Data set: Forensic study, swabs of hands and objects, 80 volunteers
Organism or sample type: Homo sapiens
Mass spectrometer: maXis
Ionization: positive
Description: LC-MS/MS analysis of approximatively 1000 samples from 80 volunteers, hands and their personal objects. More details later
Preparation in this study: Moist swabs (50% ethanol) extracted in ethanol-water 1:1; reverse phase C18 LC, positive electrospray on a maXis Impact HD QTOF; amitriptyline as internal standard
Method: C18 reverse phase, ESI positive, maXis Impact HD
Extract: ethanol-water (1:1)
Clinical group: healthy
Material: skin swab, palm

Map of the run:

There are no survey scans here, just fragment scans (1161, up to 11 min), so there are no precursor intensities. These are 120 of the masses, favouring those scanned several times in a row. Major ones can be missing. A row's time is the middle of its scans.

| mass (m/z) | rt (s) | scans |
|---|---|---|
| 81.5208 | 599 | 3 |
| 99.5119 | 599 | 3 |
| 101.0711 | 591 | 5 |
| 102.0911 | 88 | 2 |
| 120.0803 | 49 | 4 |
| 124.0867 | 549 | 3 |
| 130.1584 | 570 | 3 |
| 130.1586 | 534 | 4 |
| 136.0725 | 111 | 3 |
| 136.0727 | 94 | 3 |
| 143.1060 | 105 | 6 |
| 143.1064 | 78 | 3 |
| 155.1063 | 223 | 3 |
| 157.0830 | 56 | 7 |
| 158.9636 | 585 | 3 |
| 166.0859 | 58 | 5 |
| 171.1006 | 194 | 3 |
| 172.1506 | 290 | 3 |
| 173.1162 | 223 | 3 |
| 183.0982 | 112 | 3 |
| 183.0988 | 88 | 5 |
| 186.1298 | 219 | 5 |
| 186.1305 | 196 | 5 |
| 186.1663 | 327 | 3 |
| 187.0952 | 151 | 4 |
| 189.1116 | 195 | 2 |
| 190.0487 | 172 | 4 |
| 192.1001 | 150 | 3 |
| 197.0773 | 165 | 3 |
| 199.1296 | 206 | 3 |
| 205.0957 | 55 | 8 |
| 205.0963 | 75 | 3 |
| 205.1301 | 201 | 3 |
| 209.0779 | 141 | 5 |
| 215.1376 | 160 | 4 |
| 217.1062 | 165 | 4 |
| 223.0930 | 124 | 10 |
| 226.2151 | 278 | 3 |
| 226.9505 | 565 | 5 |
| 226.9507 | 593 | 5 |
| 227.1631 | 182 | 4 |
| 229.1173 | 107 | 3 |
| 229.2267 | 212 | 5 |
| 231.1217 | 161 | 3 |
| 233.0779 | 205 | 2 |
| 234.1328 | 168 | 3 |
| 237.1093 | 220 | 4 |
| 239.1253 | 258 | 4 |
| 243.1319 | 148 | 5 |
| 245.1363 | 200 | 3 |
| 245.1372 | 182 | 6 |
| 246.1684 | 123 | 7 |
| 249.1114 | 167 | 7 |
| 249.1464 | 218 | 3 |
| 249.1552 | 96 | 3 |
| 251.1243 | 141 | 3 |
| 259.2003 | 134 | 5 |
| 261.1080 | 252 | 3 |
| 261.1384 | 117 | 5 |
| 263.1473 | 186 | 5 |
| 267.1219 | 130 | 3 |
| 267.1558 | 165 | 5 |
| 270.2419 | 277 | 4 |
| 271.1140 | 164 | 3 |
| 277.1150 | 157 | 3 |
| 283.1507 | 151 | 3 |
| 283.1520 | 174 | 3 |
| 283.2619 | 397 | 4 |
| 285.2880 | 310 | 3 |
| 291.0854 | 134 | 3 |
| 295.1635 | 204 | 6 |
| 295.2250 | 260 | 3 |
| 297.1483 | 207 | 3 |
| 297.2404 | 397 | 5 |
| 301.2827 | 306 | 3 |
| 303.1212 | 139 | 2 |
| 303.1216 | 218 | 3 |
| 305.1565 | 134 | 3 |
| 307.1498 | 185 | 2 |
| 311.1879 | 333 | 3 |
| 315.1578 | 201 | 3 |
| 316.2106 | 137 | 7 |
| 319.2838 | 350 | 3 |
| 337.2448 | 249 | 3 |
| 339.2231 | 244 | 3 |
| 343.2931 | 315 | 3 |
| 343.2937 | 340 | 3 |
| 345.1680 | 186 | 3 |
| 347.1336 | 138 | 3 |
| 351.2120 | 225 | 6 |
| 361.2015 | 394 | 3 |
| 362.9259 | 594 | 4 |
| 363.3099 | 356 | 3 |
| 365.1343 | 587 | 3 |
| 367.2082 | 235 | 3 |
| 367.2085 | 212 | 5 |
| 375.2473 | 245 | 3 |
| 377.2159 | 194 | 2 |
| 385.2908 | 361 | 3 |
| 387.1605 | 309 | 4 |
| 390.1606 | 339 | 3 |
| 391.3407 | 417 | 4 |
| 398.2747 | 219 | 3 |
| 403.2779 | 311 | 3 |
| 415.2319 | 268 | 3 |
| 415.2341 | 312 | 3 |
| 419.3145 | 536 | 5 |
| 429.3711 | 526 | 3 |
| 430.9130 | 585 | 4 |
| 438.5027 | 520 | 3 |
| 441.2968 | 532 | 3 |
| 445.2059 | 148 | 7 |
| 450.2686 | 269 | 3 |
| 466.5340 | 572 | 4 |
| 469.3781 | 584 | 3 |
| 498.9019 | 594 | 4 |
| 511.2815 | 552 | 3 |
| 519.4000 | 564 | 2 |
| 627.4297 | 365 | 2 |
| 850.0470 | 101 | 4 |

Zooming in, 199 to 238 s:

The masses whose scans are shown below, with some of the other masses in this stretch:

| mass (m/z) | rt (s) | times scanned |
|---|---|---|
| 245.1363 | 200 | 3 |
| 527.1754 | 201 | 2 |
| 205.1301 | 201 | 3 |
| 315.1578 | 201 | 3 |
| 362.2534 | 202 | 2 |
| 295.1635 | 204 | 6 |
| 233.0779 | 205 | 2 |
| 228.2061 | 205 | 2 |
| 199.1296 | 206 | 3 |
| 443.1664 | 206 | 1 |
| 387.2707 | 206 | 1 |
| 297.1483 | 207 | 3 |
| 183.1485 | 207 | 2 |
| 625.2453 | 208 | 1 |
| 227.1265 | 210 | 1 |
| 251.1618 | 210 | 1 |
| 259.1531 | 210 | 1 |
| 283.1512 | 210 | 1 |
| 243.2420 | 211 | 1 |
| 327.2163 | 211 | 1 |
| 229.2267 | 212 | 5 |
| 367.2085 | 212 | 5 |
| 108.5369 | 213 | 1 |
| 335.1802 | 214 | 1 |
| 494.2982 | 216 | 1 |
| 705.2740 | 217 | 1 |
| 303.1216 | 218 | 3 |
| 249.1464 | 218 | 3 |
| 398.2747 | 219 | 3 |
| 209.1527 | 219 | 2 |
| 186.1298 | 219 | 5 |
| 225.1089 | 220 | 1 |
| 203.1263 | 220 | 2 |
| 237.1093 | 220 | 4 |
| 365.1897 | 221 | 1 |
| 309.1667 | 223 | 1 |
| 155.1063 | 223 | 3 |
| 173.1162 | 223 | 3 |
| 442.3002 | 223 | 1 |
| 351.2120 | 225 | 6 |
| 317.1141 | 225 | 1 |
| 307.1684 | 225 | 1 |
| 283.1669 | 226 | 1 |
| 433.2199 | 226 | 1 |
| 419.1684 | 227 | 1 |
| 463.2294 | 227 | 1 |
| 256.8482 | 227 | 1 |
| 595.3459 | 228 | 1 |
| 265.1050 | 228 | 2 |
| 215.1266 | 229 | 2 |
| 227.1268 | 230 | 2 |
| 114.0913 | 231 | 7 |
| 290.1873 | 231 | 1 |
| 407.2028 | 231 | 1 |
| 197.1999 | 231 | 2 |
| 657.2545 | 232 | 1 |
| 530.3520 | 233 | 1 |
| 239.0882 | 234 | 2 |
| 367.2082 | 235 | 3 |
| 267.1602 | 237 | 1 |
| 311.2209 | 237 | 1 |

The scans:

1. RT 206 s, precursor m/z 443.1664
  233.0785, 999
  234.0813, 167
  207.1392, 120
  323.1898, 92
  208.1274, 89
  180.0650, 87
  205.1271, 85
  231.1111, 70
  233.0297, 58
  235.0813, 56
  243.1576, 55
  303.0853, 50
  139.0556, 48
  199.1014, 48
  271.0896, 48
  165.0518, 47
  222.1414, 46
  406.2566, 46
[2M+Na]+ of C11H14O4; best candidate, uncertain: 2-(2-Hydroxyethoxy)ethyl benzoate, O=C(OCCOCCO)c1ccccc1. Confidence 0.69. Likely class: Benzene and substituted derivatives. Another ion of the same compound would help confirm this.
Annotated peaks:
303.0853 = C16H15O6+
233.0297 = C8H9O8+
165.0518 = C7H10NaO3+

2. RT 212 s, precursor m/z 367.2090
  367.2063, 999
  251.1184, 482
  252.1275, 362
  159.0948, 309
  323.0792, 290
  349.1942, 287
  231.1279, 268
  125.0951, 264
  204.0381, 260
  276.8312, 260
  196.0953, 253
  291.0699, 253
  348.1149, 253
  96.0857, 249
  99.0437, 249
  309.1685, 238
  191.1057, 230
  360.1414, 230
Tentative composition C18H32NaO6+. The call may need more than this one scan. Some main peaks are unassigned, so the spectrum may be mixed.

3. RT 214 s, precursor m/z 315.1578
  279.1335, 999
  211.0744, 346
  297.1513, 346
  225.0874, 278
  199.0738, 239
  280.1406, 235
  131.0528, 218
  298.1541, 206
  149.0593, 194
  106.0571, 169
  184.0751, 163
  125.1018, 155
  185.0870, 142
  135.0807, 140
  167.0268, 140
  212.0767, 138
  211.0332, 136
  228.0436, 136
C19H23O4+; most likely C19H22O4 as [M+H]+. No structure assigned. Some main peaks are unassigned, so the spectrum may be mixed.

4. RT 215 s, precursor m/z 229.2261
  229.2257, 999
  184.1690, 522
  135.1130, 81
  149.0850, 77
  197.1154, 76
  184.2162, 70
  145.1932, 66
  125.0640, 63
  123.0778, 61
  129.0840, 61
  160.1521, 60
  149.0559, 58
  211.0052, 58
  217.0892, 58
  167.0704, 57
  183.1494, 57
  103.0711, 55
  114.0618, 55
Ion formula C13H29N2O+; adduct and structure open. This scan alone may not settle the call.

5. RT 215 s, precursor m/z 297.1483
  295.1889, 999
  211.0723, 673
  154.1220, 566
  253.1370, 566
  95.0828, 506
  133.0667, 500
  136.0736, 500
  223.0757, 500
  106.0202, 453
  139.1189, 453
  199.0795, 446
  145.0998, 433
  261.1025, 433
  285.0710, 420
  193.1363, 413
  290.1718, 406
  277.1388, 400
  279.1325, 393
Tentative composition C19H21O3+. Some main peaks are unassigned, so the spectrum may be mixed.

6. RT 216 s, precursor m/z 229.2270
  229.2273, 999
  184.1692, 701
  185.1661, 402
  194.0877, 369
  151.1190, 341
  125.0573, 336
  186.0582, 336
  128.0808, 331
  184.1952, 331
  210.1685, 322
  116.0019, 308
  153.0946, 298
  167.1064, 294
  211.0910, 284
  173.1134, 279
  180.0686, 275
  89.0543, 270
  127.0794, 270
Ion formula C13H29N2O+; adduct and structure open. This scan alone may not settle the call. Some main peaks are unassigned, so the spectrum may be mixed.

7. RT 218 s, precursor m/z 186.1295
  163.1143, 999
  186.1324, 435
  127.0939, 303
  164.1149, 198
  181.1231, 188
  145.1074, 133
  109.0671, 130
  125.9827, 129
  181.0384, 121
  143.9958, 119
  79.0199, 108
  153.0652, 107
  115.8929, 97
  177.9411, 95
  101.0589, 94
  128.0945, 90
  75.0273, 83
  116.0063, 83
No confident match or formula.

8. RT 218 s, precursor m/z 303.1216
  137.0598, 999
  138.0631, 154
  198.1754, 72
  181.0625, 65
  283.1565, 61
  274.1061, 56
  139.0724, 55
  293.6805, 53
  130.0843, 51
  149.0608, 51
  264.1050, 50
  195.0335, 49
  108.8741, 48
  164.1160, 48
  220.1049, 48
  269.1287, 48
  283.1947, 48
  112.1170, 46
Tentative composition C17H19O5+. Confidence 0.82.
Annotated peaks:
137.0598 = C8H9O2+

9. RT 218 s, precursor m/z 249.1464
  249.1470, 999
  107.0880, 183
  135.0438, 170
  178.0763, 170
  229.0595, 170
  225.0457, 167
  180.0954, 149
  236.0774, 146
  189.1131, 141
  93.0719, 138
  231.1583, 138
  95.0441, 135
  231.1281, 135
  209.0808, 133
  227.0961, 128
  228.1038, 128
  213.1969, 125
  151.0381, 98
Tentative composition C13H22NaO3+. This scan alone may not settle the call. Some main peaks are unassigned, so the spectrum may be mixed.

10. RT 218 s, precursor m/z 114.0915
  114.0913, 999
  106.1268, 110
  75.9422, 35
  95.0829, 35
Tentative composition C6H12NO+. This scan alone may not settle the call.

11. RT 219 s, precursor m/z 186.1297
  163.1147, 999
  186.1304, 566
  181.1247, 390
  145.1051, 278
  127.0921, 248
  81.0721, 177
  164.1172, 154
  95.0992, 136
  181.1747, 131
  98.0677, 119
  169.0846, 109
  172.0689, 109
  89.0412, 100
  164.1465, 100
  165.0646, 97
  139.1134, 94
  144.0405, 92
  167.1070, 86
Unknown.

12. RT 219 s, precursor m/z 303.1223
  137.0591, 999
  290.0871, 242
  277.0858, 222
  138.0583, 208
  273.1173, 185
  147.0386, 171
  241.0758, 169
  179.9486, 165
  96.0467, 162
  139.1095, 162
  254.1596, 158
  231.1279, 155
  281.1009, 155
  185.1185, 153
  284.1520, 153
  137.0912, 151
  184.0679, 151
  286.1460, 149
Tentative composition C17H19O5+. Some main peaks are unassigned, so the spectrum may be mixed.

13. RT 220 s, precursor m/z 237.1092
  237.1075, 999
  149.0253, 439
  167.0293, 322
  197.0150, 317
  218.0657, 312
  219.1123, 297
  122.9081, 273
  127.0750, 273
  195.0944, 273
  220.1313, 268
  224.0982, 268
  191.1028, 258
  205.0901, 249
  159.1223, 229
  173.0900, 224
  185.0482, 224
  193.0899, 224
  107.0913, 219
Tentative composition C11H18NaO4+. Another ion of the same compound would help confirm this. Some main peaks are unassigned, so the spectrum may be mixed.

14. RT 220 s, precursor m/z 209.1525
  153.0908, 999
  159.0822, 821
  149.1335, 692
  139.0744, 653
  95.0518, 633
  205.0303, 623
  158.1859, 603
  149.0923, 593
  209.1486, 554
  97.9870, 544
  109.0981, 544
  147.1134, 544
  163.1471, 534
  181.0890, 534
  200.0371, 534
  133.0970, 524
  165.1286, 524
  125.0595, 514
C13H21O2+; most likely C13H20O2 as [M+H]+. No structure assigned. Some main peaks are unassigned, so the spectrum may be mixed.

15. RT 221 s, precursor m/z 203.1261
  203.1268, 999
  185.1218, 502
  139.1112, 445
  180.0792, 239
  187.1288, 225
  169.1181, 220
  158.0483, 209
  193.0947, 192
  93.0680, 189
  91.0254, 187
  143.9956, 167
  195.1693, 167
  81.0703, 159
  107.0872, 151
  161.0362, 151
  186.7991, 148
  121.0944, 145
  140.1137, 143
Ion formula C10H19O4+; adduct and structure open. This scan alone may not settle the call. Some main peaks are unassigned, so the spectrum may be mixed.

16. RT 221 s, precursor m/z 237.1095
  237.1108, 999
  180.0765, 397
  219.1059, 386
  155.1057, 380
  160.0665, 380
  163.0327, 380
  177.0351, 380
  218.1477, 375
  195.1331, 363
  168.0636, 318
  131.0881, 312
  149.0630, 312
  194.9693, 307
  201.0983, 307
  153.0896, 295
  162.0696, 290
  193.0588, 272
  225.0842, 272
Tentative composition C11H18NaO4+. Another ion of the same compound would help confirm this. Some main peaks are unassigned, so the spectrum may be mixed.

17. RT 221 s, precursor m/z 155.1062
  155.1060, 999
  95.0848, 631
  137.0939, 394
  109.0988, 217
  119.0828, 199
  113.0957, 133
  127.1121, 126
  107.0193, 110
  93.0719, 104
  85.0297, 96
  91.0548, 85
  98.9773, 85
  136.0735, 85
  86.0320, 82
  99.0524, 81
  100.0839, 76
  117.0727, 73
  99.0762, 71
Ion formula C9H15O2+; adduct and structure open. This scan alone may not settle the call.

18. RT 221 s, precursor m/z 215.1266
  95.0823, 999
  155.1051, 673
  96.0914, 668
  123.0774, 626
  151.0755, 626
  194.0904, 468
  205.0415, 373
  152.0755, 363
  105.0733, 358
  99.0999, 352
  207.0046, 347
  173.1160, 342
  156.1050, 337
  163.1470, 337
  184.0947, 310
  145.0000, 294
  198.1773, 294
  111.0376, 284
C11H19O4+; most likely C11H18O4 as [M+H]+. No structure assigned. Some main peaks are unassigned, so the spectrum may be mixed.

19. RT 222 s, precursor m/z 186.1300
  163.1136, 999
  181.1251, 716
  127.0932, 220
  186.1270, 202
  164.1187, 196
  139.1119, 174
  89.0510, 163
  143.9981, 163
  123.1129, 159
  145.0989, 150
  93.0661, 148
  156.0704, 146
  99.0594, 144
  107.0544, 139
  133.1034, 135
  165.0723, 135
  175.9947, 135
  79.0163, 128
Unassigned.

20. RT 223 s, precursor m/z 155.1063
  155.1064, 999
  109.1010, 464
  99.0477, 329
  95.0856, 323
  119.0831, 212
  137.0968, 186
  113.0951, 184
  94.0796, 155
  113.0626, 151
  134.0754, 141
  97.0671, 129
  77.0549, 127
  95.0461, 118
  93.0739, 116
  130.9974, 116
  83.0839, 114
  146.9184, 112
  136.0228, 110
Ion formula C9H15O2+; adduct and structure open.

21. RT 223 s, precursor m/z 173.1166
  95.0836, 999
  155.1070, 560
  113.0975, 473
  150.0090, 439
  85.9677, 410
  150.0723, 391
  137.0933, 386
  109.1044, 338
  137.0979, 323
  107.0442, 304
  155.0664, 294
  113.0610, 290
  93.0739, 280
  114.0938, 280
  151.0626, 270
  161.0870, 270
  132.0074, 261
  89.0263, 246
Ion formula C9H17O3+; adduct and structure open. Some main peaks are unassigned, so the spectrum may be mixed.

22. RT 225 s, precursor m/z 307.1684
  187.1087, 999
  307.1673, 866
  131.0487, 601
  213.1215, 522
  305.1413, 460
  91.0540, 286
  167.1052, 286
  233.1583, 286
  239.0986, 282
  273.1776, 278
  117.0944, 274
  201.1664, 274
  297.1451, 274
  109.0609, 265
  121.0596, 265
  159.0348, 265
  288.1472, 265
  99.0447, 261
Small ions: 99.0447 C5H7O2+, 91.0540 C7H7+. Commonly read as 91.0540 (benzyl or tropylium), though other structures fit.

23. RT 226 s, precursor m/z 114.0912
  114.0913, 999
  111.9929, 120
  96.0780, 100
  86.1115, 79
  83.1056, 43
Ion formula C6H12NO+; adduct and structure open.

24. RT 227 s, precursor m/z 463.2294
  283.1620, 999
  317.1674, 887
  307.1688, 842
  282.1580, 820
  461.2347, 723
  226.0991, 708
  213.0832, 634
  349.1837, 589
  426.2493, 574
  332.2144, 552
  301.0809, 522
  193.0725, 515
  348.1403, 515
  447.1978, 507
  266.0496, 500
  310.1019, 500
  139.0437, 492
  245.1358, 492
Tentative composition C25H35O8+. This scan alone may not settle the call. Some main peaks are unassigned, so the spectrum may be mixed.

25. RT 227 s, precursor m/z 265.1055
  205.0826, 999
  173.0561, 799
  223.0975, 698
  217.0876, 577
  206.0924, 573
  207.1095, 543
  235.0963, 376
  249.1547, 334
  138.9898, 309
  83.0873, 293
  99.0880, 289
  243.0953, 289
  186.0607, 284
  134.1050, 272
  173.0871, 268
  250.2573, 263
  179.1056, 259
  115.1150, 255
Tentative composition C14H17O5+. Some main peaks are unassigned, so the spectrum may be mixed.

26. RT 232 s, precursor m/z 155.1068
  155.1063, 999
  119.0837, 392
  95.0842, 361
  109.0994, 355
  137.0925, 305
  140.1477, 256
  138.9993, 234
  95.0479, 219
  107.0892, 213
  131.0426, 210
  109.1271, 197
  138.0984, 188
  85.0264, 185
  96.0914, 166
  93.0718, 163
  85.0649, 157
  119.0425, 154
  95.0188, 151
Ion formula C9H15O2+; adduct and structure open.

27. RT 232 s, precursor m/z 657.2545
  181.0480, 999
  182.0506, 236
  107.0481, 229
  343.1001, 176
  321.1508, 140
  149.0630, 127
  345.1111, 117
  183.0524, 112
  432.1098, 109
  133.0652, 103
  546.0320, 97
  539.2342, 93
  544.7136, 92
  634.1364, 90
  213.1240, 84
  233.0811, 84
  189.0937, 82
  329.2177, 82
Tentative composition C34H41O13+. Confidence 0.54.
Annotated peaks:
345.1111 = C22H17O4+
343.1001 = C15H19O9+
233.0811 = C13H13O4+
181.0480 = C9H9O4+
133.0652 = C9H9O+
107.0481 = C7H7O+

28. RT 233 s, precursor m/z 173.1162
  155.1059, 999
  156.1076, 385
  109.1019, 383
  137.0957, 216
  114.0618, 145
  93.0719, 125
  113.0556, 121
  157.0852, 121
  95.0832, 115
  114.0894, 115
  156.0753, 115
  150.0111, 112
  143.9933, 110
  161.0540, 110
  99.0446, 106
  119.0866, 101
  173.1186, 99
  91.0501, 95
C9H17O3+; most likely C9H16O3 as [M+H]+. No structure assigned. This scan alone may not settle the call. Confidence 0.84.
Annotated peaks:
173.1186 = precursor
157.0852 = C8H13O3+ (loss of CH4)
155.1059 = C9H15O2+ (loss of H2O)
137.0957 = C9H13O+ (loss of 2 H2O)
109.1019 = C8H13+ (loss of CH2O2 + H2O)
99.0446 = C5H7O2+ (loss of C4H10O)

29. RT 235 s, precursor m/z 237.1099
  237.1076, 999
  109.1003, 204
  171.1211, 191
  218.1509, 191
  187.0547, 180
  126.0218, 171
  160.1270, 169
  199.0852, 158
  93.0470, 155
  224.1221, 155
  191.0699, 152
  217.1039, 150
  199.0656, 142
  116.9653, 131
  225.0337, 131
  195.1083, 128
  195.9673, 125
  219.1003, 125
Tentative composition C11H18NaO4+. Another ion of the same compound would help confirm this. Some main peaks are unassigned, so the spectrum may be mixed.

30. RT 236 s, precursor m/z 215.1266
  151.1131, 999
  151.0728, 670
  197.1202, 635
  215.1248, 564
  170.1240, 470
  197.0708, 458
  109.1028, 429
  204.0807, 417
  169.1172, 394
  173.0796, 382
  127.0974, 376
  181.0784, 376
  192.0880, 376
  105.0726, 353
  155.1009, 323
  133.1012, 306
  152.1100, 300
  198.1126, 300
Neutral losses: C3H6 to 173.0796.

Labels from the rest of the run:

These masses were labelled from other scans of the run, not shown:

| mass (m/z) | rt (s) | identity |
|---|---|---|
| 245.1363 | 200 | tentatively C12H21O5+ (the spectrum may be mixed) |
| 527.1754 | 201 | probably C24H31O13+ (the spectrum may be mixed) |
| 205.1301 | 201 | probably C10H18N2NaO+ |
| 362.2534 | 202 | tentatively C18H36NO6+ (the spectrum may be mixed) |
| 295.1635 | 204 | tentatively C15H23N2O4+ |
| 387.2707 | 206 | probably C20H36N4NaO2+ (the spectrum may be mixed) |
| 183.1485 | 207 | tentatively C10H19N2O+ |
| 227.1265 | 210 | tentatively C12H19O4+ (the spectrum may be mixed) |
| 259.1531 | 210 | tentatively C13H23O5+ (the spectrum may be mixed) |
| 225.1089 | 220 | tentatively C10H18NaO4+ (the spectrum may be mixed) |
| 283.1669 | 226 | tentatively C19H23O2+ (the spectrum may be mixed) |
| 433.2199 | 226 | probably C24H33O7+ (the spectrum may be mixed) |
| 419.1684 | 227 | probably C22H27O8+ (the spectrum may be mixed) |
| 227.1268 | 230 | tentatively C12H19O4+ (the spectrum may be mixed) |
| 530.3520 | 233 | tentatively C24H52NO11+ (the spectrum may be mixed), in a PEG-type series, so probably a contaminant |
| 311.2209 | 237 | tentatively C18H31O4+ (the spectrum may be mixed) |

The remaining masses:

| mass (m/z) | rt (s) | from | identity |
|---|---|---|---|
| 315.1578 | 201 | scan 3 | probably C19H22O4 [M+H]+ (the spectrum may be mixed) |
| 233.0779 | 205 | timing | probably [M+Na]+ of the molecule that gives 443.1664 (tentatively 2-(2-Hydroxyethoxy)ethyl benzoate), usually a lab contaminant |
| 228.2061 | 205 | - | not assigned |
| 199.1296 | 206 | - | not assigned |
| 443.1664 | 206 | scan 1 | tentatively 2-(2-Hydroxyethoxy)ethyl benzoate, C11H14O4 [2M+Na]+, usually a lab contaminant |
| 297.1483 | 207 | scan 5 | tentatively C19H21O3+ (the spectrum may be mixed) |
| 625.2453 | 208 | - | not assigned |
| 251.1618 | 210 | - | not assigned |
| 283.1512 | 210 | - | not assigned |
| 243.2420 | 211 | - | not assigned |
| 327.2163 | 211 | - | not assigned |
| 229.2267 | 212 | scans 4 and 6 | probably C13H29N2O+ |
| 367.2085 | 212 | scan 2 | tentatively C18H32NaO6+ (the spectrum may be mixed) |
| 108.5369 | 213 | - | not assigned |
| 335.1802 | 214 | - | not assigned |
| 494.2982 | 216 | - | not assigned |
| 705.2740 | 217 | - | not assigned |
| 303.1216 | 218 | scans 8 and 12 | tentatively C17H19O5+ |
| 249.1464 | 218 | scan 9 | tentatively C13H22NaO3+ (the spectrum may be mixed) |
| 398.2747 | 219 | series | likely a PEG-type polymer or detergent, one of a series with steps of C2H4O |
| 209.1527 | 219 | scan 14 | probably C13H20O2 [M+H]+ (the spectrum may be mixed) |
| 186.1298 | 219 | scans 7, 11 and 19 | not assigned |
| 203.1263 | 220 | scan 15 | probably C10H19O4+ (the spectrum may be mixed) |
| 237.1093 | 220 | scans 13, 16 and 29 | tentatively C11H18NaO4+ (the spectrum may be mixed) |
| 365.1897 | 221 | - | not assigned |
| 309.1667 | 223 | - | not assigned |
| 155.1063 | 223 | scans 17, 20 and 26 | probably C9H15O2+ |
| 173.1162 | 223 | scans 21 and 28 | probably C9H16O3 [M+H]+ |
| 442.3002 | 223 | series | likely a PEG-type polymer or detergent, one of a series with steps of C2H4O |
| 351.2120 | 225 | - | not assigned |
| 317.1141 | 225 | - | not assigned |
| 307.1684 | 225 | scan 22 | not assigned |
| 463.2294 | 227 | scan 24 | tentatively C25H35O8+ (the spectrum may be mixed) |
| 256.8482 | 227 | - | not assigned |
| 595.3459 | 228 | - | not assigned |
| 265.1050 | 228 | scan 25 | tentatively C14H17O5+ (the spectrum may be mixed) |
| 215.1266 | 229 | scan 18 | probably C11H18O4 [M+H]+ (the spectrum may be mixed) |
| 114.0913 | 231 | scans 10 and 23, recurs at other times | tentatively C6H12NO+ (perhaps background, or a peak's tail) |
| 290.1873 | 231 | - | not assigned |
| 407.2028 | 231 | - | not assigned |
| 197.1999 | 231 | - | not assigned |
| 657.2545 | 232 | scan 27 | tentatively C34H41O13+ |
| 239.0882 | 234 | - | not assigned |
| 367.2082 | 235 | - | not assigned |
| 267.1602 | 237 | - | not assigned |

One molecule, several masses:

- At 206 s, 2 masses probably come from one molecule, tentatively 2-(2-Hydroxyethoxy)ethyl benzoate (C11H14O4), usually a lab contaminant: 443.1664 [2M+Na]+ and 233.0779 [M+Na]+.